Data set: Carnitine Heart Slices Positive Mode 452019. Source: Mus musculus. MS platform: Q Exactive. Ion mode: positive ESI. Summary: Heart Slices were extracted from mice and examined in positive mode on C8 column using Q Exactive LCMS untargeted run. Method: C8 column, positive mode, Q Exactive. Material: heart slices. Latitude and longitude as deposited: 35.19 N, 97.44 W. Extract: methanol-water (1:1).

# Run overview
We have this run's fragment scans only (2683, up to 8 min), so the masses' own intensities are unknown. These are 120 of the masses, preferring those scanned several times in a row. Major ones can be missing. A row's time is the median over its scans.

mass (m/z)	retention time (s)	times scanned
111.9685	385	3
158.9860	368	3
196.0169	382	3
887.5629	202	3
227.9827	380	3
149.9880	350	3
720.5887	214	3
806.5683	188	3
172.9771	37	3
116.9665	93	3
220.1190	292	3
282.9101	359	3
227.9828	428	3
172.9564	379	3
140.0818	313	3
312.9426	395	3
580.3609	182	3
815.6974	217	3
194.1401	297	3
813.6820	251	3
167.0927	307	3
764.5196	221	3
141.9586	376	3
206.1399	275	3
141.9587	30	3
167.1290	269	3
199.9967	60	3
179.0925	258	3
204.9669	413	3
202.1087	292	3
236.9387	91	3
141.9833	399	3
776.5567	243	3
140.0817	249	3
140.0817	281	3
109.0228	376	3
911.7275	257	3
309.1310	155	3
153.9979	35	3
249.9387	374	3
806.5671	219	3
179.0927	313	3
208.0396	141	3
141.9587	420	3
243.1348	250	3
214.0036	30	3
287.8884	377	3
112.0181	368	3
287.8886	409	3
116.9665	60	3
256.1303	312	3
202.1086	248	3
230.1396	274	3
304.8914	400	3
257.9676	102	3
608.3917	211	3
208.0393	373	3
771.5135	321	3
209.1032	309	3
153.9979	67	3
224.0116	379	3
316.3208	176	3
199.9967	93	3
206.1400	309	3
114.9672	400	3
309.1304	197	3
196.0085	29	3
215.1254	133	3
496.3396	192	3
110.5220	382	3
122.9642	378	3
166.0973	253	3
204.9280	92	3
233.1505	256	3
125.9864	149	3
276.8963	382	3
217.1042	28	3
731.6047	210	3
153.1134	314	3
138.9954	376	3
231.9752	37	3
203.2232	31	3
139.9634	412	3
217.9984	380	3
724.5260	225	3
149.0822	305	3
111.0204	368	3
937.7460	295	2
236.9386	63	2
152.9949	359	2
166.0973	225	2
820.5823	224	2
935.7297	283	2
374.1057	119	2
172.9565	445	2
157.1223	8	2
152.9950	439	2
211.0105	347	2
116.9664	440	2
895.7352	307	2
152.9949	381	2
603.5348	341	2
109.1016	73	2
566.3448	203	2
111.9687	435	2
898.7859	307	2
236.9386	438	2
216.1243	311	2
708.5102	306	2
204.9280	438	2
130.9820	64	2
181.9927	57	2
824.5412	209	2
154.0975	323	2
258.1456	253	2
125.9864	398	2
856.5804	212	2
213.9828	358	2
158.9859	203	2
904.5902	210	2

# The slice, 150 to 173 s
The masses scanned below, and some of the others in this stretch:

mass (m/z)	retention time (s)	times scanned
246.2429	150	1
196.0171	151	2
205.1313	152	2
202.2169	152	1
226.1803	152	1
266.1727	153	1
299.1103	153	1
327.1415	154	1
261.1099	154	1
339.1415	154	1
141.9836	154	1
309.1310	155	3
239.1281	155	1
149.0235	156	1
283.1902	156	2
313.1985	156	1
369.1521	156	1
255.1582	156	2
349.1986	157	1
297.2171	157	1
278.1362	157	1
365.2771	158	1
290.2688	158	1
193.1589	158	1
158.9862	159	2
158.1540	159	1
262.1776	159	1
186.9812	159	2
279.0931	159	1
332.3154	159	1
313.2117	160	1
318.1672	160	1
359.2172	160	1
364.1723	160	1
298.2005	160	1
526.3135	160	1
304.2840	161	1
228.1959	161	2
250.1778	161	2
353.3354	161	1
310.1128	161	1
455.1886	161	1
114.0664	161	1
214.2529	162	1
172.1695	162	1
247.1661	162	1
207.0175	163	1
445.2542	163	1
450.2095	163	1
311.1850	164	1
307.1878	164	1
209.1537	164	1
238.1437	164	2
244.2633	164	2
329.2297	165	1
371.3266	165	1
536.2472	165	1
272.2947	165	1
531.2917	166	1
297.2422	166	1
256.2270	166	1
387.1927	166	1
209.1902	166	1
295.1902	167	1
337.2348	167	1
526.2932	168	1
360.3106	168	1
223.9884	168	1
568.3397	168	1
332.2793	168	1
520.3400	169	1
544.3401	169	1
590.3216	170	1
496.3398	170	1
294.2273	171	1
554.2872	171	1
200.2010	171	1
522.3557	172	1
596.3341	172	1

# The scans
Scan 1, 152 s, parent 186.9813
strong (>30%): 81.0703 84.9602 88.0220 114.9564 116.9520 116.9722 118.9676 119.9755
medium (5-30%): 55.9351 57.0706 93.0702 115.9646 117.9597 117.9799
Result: Likely inorganic or metal-containing ion.

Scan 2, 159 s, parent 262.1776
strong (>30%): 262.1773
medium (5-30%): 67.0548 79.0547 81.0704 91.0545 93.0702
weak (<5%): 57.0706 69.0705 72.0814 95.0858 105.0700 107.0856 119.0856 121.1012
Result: Composition C14H25NNaO2+; not identified further. This ion alone may not settle the call.
Assigned peaks: m/z 57.0706 C4H9+; m/z 67.0548 C5H7+; m/z 69.0705 C5H9+; m/z 72.0814 C4H10N+; m/z 79.0547 C6H7+; m/z 81.0704 C6H9+; m/z 91.0545 C7H7+; m/z 93.0702 C7H9+; m/z 95.0858 C7H11+; m/z 105.0700 C8H9+; m/z 107.0856 C8H11+; m/z 119.0856 C9H11+; m/z 121.1012 C9H13+; m/z 262.1773 C14H25NNaO2+ precursor

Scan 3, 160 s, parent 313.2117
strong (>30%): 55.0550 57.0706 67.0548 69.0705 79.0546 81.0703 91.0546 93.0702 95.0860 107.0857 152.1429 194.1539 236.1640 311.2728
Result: Low-mass fragments fit 107.0857 C8H11+, 95.0860 C7H11+, 93.0702 C7H9+, 91.0546 C7H7+, 81.0703 C6H9+, 79.0546 C6H7+, 69.0705 C5H9+, 67.0548 C5H7+, 57.0706 C4H9+, 55.0550 C4H7+. Often a marker: 91.0546 (benzyl or tropylium); isomers are possible. No confident formula. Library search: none.

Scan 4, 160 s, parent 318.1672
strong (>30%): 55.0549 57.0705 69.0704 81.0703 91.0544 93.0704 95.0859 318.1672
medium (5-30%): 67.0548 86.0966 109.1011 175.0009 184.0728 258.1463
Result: Precursor loses C2H4O2 to 258.1463. Low-mass fragments fit 109.1011 C8H13+, 95.0859 C7H11+, 93.0704 C7H9+, 91.0544 C7H7+, 86.0966 C5H12N+, 81.0703 C6H9+, 69.0704 C5H9+, 67.0548 C5H7+, 57.0705 C4H9+, 55.0549 C4H7+. Often a marker: 91.0544 (benzyl or tropylium); isomers are possible. No confident formula. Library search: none.

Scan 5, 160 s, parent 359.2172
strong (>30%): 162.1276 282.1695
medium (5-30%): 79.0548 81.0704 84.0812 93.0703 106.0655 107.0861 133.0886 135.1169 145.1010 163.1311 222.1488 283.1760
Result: Ion C17H31N2O6+, likely [M+NH4]+ of C17H27NO6; structure open.
Assigned peaks: m/z 79.0548 C6H7+; m/z 81.0704 C6H9+; m/z 84.0812 C5H10N+; m/z 93.0703 C7H9+; m/z 106.0655 C7H8N+; m/z 107.0861 C8H11+; m/z 135.1169 C10H15+; m/z 145.1010 C11H13+; m/z 162.1276 C11H16N+; m/z 222.1488 C13H20NO2+; m/z 282.1695 C15H24NO4+ loss of C2H7NO2

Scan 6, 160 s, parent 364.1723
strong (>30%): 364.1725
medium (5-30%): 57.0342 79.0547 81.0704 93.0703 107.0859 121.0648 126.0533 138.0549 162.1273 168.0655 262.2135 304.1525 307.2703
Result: Appears at about the same time as scan 5, and together they fit one molecule, C17H27NO6, as [M+NH4]+ there and [M+Na]+ here. So this ion is probably C17H27NNaO6+.
Assigned peaks: m/z 57.0342 C3H5O+; m/z 79.0547 C6H7+; m/z 81.0704 C6H9+; m/z 93.0703 C7H9+; m/z 107.0859 C8H11+; m/z 121.0648 C8H9O+; m/z 126.0533 C4H9NNaO2+; m/z 138.0549 C7H8NO2+; m/z 162.1273 C11H16N+; m/z 168.0655 C8H10NO3+; m/z 304.1525 C15H23NNaO4+ loss of C2H4O2; m/z 364.1725 C17H27NNaO6+ precursor

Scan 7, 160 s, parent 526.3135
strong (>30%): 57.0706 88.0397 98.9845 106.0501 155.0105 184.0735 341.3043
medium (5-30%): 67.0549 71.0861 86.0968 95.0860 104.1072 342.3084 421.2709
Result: Composition C24H49NO9P+; not identified further. Likely class: Glycerophospholipids.
Assigned peaks: m/z 57.0706 C4H9+; m/z 67.0549 C5H7+; m/z 71.0861 C5H11+; m/z 86.0968 C5H12N+; m/z 88.0397 C3H6NO2+; m/z 95.0860 C7H11+; m/z 98.9845 H4O4P+; m/z 104.1072 C5H14NO+; m/z 106.0501 C3H8NO3+; m/z 155.0105 C3H8O5P+; m/z 184.0735 C5H15NO4P+; m/z 421.2709 C21H42O6P+

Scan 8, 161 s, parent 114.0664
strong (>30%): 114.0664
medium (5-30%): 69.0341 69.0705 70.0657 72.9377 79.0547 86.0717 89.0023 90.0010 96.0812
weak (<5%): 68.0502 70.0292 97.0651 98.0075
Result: Ion C4H8N3O+, likely [M+H]+ of C4H7N3O; structure open.

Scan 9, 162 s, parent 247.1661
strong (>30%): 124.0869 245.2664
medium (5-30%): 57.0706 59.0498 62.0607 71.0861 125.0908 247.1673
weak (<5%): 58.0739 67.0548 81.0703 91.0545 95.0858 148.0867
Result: Tentative composition C12H19N6+. This scan alone may not settle the call.

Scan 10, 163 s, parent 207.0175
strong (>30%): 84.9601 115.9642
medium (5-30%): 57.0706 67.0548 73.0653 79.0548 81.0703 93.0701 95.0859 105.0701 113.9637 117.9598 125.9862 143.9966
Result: Likely inorganic or metal-containing ion. This scan alone may not settle the call.

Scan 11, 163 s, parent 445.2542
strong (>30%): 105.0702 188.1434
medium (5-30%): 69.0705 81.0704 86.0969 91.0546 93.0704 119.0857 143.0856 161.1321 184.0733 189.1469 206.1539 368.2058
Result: Low-mass fragments fit 143.0856 C11H11+, 119.0857 C9H11+, 105.0702 C8H9+, 93.0704 C7H9+, 91.0546 C7H7+, 86.0969 C5H12N+, 81.0704 C6H9+, 69.0705 C5H9+. No confident formula. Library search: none.

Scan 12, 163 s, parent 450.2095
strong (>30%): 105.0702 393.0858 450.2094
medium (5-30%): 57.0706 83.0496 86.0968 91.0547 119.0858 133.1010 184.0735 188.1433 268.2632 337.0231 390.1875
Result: Low-mass fragments fit 133.1010 C10H13+, 119.0858 C9H11+, 105.0702 C8H9+, 91.0547 C7H7+, 86.0968 C5H12N+, 83.0496 C5H7O+, 57.0706 C4H9+. Often a marker: 91.0547 (benzyl or tropylium); isomers are possible. No confident formula. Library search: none.

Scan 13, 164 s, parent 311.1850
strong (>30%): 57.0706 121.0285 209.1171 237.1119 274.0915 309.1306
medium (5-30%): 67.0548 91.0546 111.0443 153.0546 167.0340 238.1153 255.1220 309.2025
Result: Ion C17H27O5+, likely [M+H]+ of C17H26O5; structure open.
Assigned peaks: m/z 57.0706 C4H9+; m/z 67.0548 C5H7+; m/z 91.0546 C7H7+; m/z 111.0443 C6H7O2+; m/z 121.0285 C7H5O2+; m/z 153.0546 C8H9O3+; m/z 167.0340 C8H7O4+; m/z 209.1171 C12H17O3+; m/z 237.1119 C13H17O4+ loss of C4H10O

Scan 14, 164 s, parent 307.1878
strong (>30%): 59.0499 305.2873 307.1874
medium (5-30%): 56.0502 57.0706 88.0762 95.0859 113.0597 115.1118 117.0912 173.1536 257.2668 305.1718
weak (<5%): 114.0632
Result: Ion C16H28NaO4+, likely [M+Na]+ of C16H28O4; structure open. This scan alone may not settle the call.
Assigned peaks: m/z 57.0706 C4H9+; m/z 59.0499 C3H7O+; m/z 95.0859 C7H11+; m/z 113.0597 C6H9O2+; m/z 115.1118 C7H15O+; m/z 117.0912 C6H13O2+; m/z 173.1536 C10H21O2+; m/z 307.1874 C16H28NaO4+ precursor

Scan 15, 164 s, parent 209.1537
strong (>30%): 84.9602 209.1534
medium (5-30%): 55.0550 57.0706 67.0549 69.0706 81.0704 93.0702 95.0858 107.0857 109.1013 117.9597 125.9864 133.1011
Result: Composition C13H21O2+; not identified further.
Assigned peaks: m/z 55.0550 C4H7+; m/z 57.0706 C4H9+; m/z 67.0549 C5H7+; m/z 69.0706 C5H9+; m/z 81.0704 C6H9+; m/z 93.0702 C7H9+; m/z 95.0858 C7H11+; m/z 107.0857 C8H11+; m/z 109.1013 C8H13+; m/z 133.1011 C10H13+ loss of C3H8O2; m/z 209.1534 C13H21O2+ precursor

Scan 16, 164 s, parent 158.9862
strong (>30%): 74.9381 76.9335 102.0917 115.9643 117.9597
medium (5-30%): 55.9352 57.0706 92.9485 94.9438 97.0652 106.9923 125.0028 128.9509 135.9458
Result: Likely inorganic or metal-containing ion.

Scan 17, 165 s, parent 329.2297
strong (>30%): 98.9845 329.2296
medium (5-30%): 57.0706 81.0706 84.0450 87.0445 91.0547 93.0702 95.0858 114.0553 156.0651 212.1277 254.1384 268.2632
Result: Low-mass fragments fit 114.0553 C5H8NO2+, 95.0858 C7H11+, 93.0702 C7H9+, 91.0547 C7H7+, 87.0445 C4H7O2+, 84.0450 C4H6NO+, 81.0706 C6H9+, 57.0706 C4H9+. Often a marker: 84.0450 (glutamate or glutamine fragment); isomers are possible. No confident formula. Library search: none.

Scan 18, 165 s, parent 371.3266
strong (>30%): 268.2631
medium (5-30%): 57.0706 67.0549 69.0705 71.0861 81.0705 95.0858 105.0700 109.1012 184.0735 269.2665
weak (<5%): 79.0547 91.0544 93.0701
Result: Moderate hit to Myristamidopropyl betaine, C(CCCCCCC)CCCCCC(=O)NCCC[N+](C)(C)CC(=O)O; C21H43N2O3 as [M]+. The formula is firmer than the structure. The spectrum does not place double bonds or branches.
Assigned peaks: m/z 57.0706 C4H9+; m/z 67.0549 C5H7+; m/z 69.0705 C5H9+; m/z 71.0861 C5H11+; m/z 81.0705 C6H9+; m/z 95.0858 C7H11+; m/z 109.1012 C8H13+; m/z 268.2631 C17H34NO+

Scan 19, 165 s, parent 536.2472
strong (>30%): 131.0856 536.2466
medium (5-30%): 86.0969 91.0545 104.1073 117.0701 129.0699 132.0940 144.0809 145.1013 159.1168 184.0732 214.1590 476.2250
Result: Low-mass fragments fit 159.1168 C12H15+, 145.1013 C11H13+, 144.0809 C10H10N+, 131.0856 C10H11+, 129.0699 C10H9+, 117.0701 C9H9+, 104.1073 C5H14NO+, 91.0545 C7H7+, 86.0969 C5H12N+. Often a marker: 104.1073 (choline), 91.0545 (benzyl or tropylium); isomers are possible. Formula candidates: C25H39NNaO10+ 0.11. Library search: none.

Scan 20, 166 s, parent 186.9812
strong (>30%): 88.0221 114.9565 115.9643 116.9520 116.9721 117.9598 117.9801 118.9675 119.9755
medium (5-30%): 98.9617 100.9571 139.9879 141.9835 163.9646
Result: Likely inorganic or metal-containing ion.

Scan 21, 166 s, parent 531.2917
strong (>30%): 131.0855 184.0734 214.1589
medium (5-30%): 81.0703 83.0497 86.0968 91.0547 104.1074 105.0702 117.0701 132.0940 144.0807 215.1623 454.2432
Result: Low-mass fragments fit 144.0807 C10H10N+, 131.0855 C10H11+, 117.0701 C9H9+, 105.0702 C8H9+, 104.1074 C5H14NO+, 91.0547 C7H7+, 86.0968 C5H12N+, 83.0497 C5H7O+, 81.0703 C6H9+. Often a marker: 91.0547 (benzyl or tropylium); isomers are possible. No confident formula. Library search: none.

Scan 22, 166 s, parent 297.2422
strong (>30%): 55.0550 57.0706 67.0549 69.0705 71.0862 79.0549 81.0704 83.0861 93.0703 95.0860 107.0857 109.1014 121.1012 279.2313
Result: Low-mass fragments fit 121.1012 C9H13+, 109.1014 C8H13+, 107.0857 C8H11+, 95.0860 C7H11+, 93.0703 C7H9+, 83.0861 C6H11+, 81.0704 C6H9+, 79.0549 C6H7+, 71.0862 C5H11+, 69.0705 C5H9+, 67.0549 C5H7+, 57.0706 C4H9+, 55.0550 C4H7+. No confident formula. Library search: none.

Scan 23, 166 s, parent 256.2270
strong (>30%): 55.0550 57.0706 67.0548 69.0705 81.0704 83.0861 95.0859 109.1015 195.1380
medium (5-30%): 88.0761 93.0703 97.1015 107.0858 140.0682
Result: Tentative composition C15H30NO2+.
Assigned peaks: m/z 55.0550 C4H7+; m/z 57.0706 C4H9+; m/z 67.0548 C5H7+; m/z 69.0705 C5H9+; m/z 81.0704 C6H9+; m/z 83.0861 C6H11+; m/z 93.0703 C7H9+; m/z 95.0859 C7H11+; m/z 97.1015 C7H13+; m/z 107.0858 C8H11+; m/z 109.1015 C8H13+

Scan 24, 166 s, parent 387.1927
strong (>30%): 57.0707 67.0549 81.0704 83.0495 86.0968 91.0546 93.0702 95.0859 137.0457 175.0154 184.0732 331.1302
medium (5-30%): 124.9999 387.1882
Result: Precursor loses C4H8 to 331.1302. Low-mass fragments fit 95.0859 C7H11+, 93.0702 C7H9+, 91.0546 C7H7+, 86.0968 C5H12N+, 83.0495 C5H7O+, 81.0704 C6H9+, 67.0549 C5H7+, 57.0707 C4H9+. Often a marker: 91.0546 (benzyl or tropylium); isomers are possible. No confident formula. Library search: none.

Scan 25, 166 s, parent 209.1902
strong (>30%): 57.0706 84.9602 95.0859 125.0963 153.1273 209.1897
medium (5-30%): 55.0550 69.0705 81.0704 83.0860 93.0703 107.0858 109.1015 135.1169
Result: Composition C14H25O+; not identified further.
Assigned peaks: m/z 55.0550 C4H7+; m/z 57.0706 C4H9+; m/z 69.0705 C5H9+; m/z 81.0704 C6H9+; m/z 83.0860 C6H11+; m/z 93.0703 C7H9+; m/z 95.0859 C7H11+; m/z 107.0858 C8H11+; m/z 109.1015 C8H13+; m/z 125.0963 C8H13O+ loss of C6H12; m/z 135.1169 C10H15+ loss of C4H10O; m/z 153.1273 C10H17O+ loss of C4H8; m/z 209.1897 C14H25O+ precursor

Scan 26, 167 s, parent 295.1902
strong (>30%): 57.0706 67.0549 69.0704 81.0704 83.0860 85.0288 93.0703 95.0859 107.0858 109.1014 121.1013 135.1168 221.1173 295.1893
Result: Low-mass fragments fit 135.1168 C10H15+, 121.1013 C9H13+, 109.1014 C8H13+, 107.0858 C8H11+, 95.0859 C7H11+, 93.0703 C7H9+, 85.0288 C4H5O2+, 83.0860 C6H11+, 81.0704 C6H9+, 69.0704 C5H9+, 67.0549 C5H7+, 57.0706 C4H9+. No confident formula. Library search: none.

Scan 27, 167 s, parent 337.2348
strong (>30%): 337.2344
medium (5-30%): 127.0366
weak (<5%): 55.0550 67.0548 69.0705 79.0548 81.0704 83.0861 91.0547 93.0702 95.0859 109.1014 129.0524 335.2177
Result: Ion C18H34NaO4+, likely [M+Na]+ of C18H34O4; structure open.
Assigned peaks: m/z 55.0550 C4H7+; m/z 67.0548 C5H7+; m/z 69.0705 C5H9+; m/z 79.0548 C6H7+; m/z 81.0704 C6H9+; m/z 83.0861 C6H11+; m/z 91.0547 C7H7+; m/z 93.0702 C7H9+; m/z 95.0859 C7H11+; m/z 109.1014 C8H13+; m/z 127.0366 C4H8NaO3+; m/z 129.0524 C4H10NaO3+; m/z 337.2344 C18H34NaO4+ precursor

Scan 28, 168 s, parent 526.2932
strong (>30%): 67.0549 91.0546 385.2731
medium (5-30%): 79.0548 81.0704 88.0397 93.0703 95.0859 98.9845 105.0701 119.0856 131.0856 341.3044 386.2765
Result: Composition C27H45NO7P+; not identified further. Likely class: Glycerophospholipids.
Assigned peaks: m/z 67.0549 C5H7+; m/z 79.0548 C6H7+; m/z 81.0704 C6H9+; m/z 88.0397 C3H6NO2+; m/z 91.0546 C7H7+; m/z 93.0703 C7H9+; m/z 95.0859 C7H11+; m/z 98.9845 H4O4P+; m/z 105.0701 C8H9+; m/z 119.0856 C9H11+; m/z 131.0856 C10H11+

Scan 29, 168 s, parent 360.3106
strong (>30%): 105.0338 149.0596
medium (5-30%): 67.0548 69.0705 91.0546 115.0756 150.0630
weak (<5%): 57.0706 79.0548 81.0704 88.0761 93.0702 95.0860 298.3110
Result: Tentative composition C20H42NO4+. This scan alone may not settle the call.

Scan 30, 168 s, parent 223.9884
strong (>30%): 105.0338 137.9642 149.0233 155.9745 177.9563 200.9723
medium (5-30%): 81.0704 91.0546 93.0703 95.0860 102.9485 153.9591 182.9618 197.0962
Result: Likely inorganic or metal-containing ion. This scan alone may not settle the call.

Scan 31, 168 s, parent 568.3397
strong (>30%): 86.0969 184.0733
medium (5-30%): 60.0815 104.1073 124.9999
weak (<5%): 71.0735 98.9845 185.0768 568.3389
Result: lysophosphatidylcholine; LPC 22:6; C30H50NO7P; [M+H]+.
Assigned peaks: m/z 60.0815 C3H10N+; m/z 86.0969 C5H12N+; m/z 104.1073 C5H14NO+; m/z 124.9999 C2H6O4P+; m/z 184.0733 C5H15NO4P+; m/z 568.3389 C30H51NO7P+ precursor

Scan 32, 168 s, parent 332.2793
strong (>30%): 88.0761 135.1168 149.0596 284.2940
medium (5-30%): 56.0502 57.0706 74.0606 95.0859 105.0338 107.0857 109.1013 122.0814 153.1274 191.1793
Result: Elutes with scan 27, and together they fit one molecule, C18H34O4, as [M+Na]+ there and [M+NH4]+ here. That would make the ion C18H38NO4+.
Assigned peaks: m/z 57.0706 C4H9+; m/z 95.0859 C7H11+; m/z 105.0338 C7H5O+; m/z 107.0857 C8H11+; m/z 109.1013 C8H13+; m/z 135.1168 C10H15+; m/z 153.1274 C10H17O+

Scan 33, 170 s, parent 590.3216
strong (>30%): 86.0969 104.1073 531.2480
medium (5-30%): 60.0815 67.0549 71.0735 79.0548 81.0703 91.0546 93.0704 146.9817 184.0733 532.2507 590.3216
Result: Appears at about the same time as scan 31, and the two masses fit one molecule, C30H50NO7P, as [M+H]+ there and [M+Na]+ here. A weak lead: LPC 22:6, C30H50NO7P, [M+Na]+.
Assigned peaks: m/z 60.0815 C3H10N+; m/z 67.0549 C5H7+; m/z 79.0548 C6H7+; m/z 81.0703 C6H9+; m/z 86.0969 C5H12N+; m/z 91.0546 C7H7+; m/z 93.0704 C7H9+; m/z 104.1073 C5H14NO+; m/z 146.9817 C2H5NaO4P+; m/z 531.2480 C27H41NaO7P+ loss of C3H9N; m/z 590.3216 C30H50NNaO7P+ precursor

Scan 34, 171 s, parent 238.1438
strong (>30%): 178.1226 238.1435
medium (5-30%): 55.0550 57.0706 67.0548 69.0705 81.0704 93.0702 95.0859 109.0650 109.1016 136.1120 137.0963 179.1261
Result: Tentative composition C13H20NO3+.
Assigned peaks: m/z 55.0550 C4H7+; m/z 57.0706 C4H9+; m/z 67.0548 C5H7+; m/z 69.0705 C5H9+; m/z 81.0704 C6H9+; m/z 93.0702 C7H9+; m/z 95.0859 C7H11+; m/z 109.0650 C7H9O+; m/z 109.1016 C8H13+; m/z 136.1120 C9H14N+; m/z 137.0963 C9H13O+; m/z 178.1226 C11H16NO+ loss of C2H4O2; m/z 238.1435 C13H20NO3+ precursor

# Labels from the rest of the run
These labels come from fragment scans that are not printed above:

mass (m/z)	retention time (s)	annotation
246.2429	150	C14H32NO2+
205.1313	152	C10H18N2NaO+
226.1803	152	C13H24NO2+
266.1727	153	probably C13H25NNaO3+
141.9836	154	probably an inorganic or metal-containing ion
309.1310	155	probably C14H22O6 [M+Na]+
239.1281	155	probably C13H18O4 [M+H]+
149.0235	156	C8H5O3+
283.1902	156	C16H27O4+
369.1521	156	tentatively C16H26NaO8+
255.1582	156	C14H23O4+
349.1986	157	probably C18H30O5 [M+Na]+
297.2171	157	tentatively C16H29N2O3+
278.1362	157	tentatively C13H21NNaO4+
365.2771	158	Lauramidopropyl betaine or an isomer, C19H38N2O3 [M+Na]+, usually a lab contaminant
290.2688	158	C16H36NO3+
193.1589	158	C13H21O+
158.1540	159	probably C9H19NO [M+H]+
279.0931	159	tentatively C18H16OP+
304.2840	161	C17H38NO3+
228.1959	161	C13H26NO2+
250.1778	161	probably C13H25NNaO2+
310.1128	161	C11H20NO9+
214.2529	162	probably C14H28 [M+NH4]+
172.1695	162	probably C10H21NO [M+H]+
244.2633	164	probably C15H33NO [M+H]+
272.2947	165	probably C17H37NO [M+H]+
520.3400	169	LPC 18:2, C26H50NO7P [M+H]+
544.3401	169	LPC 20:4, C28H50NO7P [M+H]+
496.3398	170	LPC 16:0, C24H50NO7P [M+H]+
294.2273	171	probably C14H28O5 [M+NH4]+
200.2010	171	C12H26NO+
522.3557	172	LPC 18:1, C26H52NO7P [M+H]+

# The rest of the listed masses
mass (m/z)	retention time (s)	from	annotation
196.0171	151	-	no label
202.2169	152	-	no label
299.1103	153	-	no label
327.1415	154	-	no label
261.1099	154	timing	probably [M+Na]+ of the molecule that gives 239.1281 (C13H18O4)
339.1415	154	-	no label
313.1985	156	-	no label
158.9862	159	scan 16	probably an inorganic or metal-containing ion
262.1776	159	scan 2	probably C14H25NNaO2+
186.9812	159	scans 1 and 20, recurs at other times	probably an inorganic or metal-containing ion (perhaps background, or a peak's tail)
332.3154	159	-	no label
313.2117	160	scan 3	no label
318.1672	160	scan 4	no label
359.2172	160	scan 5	probably C17H27NO6 [M+NH4]+
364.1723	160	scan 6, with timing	probably [M+Na]+ of the molecule that gives 359.2172 (C17H27NO6)
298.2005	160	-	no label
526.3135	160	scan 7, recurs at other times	C24H49NO9P+ (perhaps background, or a peak's tail)
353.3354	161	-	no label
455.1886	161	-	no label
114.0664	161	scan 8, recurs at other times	probably C4H7N3O [M+H]+ (perhaps background, or a peak's tail)
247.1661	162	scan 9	tentatively C12H19N6+
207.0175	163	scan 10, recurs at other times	probably an inorganic or metal-containing ion (perhaps background, or a peak's tail)
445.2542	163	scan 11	no label
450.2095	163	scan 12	no label
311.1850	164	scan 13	probably C17H26O5 [M+H]+
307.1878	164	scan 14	probably C16H28O4 [M+Na]+
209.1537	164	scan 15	C13H21O2+
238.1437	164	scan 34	tentatively C13H20NO3+
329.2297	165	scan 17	no label
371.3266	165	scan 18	tentatively Myristamidopropyl betaine or an isomer, C21H43N2O3 [M]+, usually a lab contaminant
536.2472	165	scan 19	no label
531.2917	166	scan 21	no label
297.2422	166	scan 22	no label
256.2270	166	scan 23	tentatively C15H30NO2+
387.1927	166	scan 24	no label
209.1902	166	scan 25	C14H25O+
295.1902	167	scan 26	no label
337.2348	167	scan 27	probably C18H34O4 [M+Na]+
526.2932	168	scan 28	C27H45NO7P+
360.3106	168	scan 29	tentatively C20H42NO4+
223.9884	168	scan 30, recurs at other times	probably an inorganic or metal-containing ion (perhaps background, or a peak's tail)
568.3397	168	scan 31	LPC 22:6, C30H50NO7P [M+H]+
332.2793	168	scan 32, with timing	probably [M+NH4]+ of the molecule that gives 337.2348 (C18H34O4)
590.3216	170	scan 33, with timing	probably [M+Na]+ of the molecule that gives 568.3397 (LPC 22:6)
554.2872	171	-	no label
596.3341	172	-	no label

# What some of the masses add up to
- At 155 s, 2 masses probably come from one molecule, C13H18O4: 239.1281 [M+H]+ and 261.1099 [M+Na]+.
- At 160 s, 2 masses probably come from one molecule, C17H27NO6: 359.2172 [M+NH4]+ and 364.1723 [M+Na]+.
- At 167 s, 2 masses probably come from one molecule, C18H34O4: 337.2348 [M+Na]+ and 332.2793 [M+NH4]+.
- At 168 s, 2 masses probably come from one molecule, LPC 22:6 (C30H50NO7P): 568.3397 [M+H]+ and 590.3216 [M+Na]+.